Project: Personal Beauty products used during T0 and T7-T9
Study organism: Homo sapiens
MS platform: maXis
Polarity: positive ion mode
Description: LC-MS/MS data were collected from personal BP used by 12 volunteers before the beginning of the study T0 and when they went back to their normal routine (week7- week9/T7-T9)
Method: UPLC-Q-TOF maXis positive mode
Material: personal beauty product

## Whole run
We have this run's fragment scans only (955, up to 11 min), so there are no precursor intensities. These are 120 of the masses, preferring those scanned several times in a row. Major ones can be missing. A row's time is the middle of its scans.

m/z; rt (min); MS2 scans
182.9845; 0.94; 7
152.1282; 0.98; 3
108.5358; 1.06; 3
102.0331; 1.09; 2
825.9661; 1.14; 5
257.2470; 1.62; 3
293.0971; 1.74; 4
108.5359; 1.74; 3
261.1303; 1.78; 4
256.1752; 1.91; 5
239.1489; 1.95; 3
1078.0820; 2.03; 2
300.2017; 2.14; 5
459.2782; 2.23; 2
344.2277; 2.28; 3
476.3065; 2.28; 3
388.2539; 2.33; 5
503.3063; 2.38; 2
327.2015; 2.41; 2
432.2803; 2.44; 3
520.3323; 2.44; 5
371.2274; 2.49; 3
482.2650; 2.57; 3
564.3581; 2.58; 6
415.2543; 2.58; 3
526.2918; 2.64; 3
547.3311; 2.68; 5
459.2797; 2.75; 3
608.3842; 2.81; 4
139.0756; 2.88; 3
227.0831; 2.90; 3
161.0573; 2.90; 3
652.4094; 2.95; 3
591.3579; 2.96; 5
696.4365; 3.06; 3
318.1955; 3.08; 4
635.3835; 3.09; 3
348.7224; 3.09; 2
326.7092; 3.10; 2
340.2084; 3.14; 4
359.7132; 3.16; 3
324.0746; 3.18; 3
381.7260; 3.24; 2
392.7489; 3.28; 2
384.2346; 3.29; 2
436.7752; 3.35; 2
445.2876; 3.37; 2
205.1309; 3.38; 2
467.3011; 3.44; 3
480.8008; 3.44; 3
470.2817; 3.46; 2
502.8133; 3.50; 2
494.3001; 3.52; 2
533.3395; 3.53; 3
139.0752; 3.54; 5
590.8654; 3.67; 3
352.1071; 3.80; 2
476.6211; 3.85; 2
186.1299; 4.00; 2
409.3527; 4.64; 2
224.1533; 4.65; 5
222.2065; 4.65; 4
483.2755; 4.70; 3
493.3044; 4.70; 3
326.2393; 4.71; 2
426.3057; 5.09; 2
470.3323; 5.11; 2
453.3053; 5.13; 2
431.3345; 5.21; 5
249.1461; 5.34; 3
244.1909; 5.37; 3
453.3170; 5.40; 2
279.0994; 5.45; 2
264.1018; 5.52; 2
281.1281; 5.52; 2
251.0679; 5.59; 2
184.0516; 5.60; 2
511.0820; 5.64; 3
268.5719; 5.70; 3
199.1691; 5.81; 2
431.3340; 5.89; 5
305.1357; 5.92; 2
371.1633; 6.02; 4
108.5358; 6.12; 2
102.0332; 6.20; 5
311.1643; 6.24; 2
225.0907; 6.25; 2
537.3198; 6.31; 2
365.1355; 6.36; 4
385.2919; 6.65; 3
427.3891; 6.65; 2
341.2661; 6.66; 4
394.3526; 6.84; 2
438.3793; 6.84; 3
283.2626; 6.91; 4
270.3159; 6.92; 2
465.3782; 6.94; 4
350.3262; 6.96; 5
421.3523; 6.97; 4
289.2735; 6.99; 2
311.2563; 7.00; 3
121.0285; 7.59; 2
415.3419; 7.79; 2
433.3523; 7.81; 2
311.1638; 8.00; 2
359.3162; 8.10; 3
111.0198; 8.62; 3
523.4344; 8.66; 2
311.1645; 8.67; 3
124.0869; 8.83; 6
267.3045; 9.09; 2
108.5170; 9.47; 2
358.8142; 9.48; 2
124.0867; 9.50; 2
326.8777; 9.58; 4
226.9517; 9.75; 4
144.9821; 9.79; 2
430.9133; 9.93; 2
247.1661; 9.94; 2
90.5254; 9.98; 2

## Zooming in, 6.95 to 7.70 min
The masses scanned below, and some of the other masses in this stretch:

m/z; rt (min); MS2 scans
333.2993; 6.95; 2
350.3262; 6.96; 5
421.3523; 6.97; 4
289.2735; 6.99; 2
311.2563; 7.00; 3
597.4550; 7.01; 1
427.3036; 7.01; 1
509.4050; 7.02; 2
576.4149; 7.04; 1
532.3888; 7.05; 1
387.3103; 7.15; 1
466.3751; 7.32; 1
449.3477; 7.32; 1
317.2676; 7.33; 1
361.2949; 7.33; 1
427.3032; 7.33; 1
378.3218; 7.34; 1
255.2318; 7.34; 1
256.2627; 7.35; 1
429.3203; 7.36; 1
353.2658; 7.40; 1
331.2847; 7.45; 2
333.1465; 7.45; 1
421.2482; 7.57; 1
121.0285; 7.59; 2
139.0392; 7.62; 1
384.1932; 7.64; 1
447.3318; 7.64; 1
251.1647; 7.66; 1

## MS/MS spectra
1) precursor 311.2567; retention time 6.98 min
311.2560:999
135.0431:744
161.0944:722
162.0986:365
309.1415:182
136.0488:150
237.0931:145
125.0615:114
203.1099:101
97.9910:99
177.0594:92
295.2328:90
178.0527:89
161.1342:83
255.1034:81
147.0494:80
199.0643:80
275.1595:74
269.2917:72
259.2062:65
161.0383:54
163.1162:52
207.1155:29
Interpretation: Best ion formula, uncertain: C17H36NaO3+. This ion alone may not settle the call.

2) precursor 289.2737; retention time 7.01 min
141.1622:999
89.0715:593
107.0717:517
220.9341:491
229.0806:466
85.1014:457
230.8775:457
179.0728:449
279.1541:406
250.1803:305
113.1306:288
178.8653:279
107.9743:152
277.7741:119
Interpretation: Best ion formula, uncertain: C17H37O3+. A better scan would help confirm this.

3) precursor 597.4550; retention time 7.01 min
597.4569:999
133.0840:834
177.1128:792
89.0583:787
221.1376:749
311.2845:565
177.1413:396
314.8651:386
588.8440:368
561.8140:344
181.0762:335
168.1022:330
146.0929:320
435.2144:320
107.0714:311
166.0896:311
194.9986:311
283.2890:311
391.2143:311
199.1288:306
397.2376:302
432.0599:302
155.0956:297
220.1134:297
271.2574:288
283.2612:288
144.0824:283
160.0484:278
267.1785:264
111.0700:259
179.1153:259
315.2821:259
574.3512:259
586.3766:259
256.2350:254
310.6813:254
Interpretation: Best ion formula, uncertain: C31H65O10+. This spectrum alone may not be enough to confirm it. Some main peaks are unassigned, so the spectrum may be mixed.

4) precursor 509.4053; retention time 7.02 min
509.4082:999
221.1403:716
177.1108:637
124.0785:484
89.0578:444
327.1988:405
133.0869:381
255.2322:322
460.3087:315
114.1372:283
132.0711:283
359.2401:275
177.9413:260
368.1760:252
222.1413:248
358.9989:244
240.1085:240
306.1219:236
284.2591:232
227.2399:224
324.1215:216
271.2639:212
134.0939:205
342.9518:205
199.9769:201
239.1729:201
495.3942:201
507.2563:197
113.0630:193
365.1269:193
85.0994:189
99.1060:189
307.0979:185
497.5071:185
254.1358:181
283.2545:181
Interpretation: Fragment formulas: 327.1988 C14H31O8+, 271.2639 C17H35O2+, 255.2322 C16H31O2+. Best ion formula, uncertain: C27H57O8+. Some main peaks are unassigned, so the spectrum may be mixed.

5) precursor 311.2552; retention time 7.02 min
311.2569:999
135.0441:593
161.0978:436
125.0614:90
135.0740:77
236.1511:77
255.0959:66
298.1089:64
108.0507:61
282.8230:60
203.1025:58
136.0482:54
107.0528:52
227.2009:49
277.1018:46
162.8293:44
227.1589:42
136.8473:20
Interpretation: Best ion formula, uncertain: C17H36NaO3+. This ion alone may not settle the call.

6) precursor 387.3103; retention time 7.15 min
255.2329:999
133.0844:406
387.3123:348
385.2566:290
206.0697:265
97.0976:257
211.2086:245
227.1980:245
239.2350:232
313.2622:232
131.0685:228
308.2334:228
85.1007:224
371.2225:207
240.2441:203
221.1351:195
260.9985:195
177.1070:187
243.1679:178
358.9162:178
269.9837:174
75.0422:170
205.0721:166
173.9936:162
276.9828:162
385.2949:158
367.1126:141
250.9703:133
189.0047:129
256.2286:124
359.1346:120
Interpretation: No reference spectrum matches. Candidate ion formulas, none certain: C22H43O5+, score 0.14. By mass alone: 85.1007 C6H13+.

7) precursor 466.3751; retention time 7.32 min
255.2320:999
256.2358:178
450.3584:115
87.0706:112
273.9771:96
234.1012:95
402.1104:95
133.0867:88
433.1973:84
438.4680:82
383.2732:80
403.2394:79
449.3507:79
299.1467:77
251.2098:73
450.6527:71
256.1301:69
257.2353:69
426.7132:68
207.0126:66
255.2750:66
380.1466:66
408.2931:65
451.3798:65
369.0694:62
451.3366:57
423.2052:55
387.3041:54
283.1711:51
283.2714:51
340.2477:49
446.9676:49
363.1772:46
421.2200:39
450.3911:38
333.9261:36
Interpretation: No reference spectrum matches. No confident formula.

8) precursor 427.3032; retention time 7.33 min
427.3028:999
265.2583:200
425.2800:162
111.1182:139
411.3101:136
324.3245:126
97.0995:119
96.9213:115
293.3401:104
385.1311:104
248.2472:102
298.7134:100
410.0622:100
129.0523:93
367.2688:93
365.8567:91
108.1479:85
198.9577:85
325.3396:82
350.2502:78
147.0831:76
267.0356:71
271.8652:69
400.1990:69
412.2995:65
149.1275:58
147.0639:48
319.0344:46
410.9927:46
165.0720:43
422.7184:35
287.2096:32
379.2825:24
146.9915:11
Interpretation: Best ion formula, uncertain: C22H44NaO6+. This ion alone may not settle the call.

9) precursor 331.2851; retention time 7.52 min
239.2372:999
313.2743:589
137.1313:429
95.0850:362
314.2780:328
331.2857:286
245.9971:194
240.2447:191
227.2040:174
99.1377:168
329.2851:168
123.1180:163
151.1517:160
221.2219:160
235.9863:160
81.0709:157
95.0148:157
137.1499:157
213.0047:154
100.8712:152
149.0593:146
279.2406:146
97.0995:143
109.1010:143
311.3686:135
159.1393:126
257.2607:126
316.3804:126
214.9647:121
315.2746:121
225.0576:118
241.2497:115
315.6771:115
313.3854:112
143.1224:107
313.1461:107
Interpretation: Assigned ions: 313.2743 C19H37O3+, 239.2372 C16H31O+, 137.1313 C10H17+. Composition C19H39O4+; not identified further. Some main peaks are unassigned, so the spectrum may be mixed.

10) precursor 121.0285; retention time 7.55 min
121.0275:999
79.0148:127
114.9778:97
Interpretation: Best ion formula, uncertain: C7H5O2+. This ion alone may not settle the call.

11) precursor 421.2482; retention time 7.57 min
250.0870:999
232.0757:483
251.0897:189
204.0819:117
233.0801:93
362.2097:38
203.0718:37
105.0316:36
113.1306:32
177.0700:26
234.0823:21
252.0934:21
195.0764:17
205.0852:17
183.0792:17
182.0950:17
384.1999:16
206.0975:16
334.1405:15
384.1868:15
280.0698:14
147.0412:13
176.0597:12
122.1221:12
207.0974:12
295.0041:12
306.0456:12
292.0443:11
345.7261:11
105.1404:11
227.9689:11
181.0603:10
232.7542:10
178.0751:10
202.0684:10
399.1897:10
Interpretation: Best ion formula, uncertain: C26H33N2O3+. A better scan would help confirm this.

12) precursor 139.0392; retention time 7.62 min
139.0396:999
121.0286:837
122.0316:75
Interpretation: Composition C7H7O3+; not identified further. Possibly formed in the source.

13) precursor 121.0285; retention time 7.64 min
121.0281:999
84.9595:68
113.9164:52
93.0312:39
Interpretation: Composition C7H5O2+; not identified further. This ion alone may not settle the call.

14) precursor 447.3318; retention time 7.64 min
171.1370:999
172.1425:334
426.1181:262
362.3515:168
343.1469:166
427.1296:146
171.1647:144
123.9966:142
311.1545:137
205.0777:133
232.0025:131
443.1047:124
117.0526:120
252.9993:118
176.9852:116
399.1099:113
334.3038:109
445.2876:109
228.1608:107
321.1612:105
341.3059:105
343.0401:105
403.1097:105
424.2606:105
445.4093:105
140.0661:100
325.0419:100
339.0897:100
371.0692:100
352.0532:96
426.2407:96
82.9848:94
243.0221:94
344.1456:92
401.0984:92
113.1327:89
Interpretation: Peaks explained: 341.3059 C21H41O3+, 171.1370 C10H19O2+, 113.1327 C8H17+. Tentatively Tetraethylene glycol di(2-ethylhexanoate), CCCCC(CC)C(=O)OCCOCCOCCOCCOC(=O)C(CC)CCCC (C24H46O7, [M+H]+). Some main peaks are unassigned, so the spectrum may be mixed.

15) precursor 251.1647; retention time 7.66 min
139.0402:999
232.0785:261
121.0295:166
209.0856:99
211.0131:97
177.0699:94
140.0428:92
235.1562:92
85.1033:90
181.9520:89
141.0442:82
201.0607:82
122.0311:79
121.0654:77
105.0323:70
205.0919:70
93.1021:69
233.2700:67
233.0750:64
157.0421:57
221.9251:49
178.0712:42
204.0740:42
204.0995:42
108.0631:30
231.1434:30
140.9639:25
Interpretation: Assigned ions: 139.0402 C7H7O3+, 121.0654 C8H9O+, 121.0295 C7H5O2+. Ion C15H23O3+, likely [M+H]+ of C15H22O3; structure open. Class: Benzene and substituted derivatives.
Possible structures for C15H22O3 [M+H]+ (probability):
2-Ethylhexyl salicylate, CCCCC(CC)COC(=O)c1ccccc1O: 46%
Octylparaben, CCCCCCCCOC(=O)c1ccc(O)cc1: 12%
2-Ethylhexylparaben, CCCCC(CC)COC(=O)c1ccc(O)cc1: 4%
none of these: 38%

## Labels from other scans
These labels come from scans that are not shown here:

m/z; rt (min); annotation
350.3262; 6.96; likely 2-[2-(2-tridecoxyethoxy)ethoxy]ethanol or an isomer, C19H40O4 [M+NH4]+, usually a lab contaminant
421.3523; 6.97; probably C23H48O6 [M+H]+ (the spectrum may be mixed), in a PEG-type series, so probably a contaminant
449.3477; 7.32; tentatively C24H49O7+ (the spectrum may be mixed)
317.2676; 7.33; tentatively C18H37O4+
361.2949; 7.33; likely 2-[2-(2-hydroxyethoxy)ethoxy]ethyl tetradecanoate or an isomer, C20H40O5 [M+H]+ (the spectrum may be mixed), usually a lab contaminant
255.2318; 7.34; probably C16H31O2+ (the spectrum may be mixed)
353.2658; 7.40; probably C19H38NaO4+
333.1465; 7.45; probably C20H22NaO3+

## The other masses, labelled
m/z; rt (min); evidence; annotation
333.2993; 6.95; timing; probably [M+H]+ of the molecule that gives 350.3262 (likely 2-[2-(2-tridecoxyethoxy)ethoxy]ethanol or an isomer), usually a lab contaminant
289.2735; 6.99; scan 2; tentatively C17H37O3+, in a PEG-type series, so probably a contaminant
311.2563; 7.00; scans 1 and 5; tentatively C17H36NaO3+
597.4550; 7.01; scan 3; tentatively C31H65O10+ (the spectrum may be mixed)
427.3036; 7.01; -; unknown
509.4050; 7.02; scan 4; tentatively C27H57O8+ (the spectrum may be mixed), in a PEG-type series, so probably a contaminant
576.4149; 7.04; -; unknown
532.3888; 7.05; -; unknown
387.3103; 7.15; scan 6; unknown
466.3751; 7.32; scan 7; unknown
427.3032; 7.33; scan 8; tentatively C22H44NaO6+
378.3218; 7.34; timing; probably [M+NH4]+ of the molecule that gives 361.2949 (C20H40O5), usually a lab contaminant
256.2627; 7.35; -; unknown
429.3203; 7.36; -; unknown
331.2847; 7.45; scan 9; probably C19H39O4+ (the spectrum may be mixed)
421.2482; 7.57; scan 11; tentatively C26H33N2O3+
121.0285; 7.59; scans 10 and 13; tentatively C7H5O2+
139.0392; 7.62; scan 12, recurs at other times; C7H7O3+ (perhaps background, or a peak's tail)
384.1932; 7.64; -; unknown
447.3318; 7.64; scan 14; tentatively Tetraethylene glycol di(2-ethylhexanoate), C24H46O7 [M+H]+ (the spectrum may be mixed), usually a lab contaminant
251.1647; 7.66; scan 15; probably C15H22O3 [M+H]+

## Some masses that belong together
- At 6.96 min, 2 masses probably come from one molecule, likely 2-[2-(2-tridecoxyethoxy)ethoxy]ethanol or an isomer (C19H40O4), usually a lab contaminant: 350.3262 [M+NH4]+ and 333.2993 [M+H]+.
- At 7.33 min, 2 masses probably come from one molecule, likely 2-[2-(2-hydroxyethoxy)ethoxy]ethyl tetradecanoate or an isomer (C20H40O5), usually a lab contaminant: 361.2949 [M+H]+ and 378.3218 [M+NH4]+.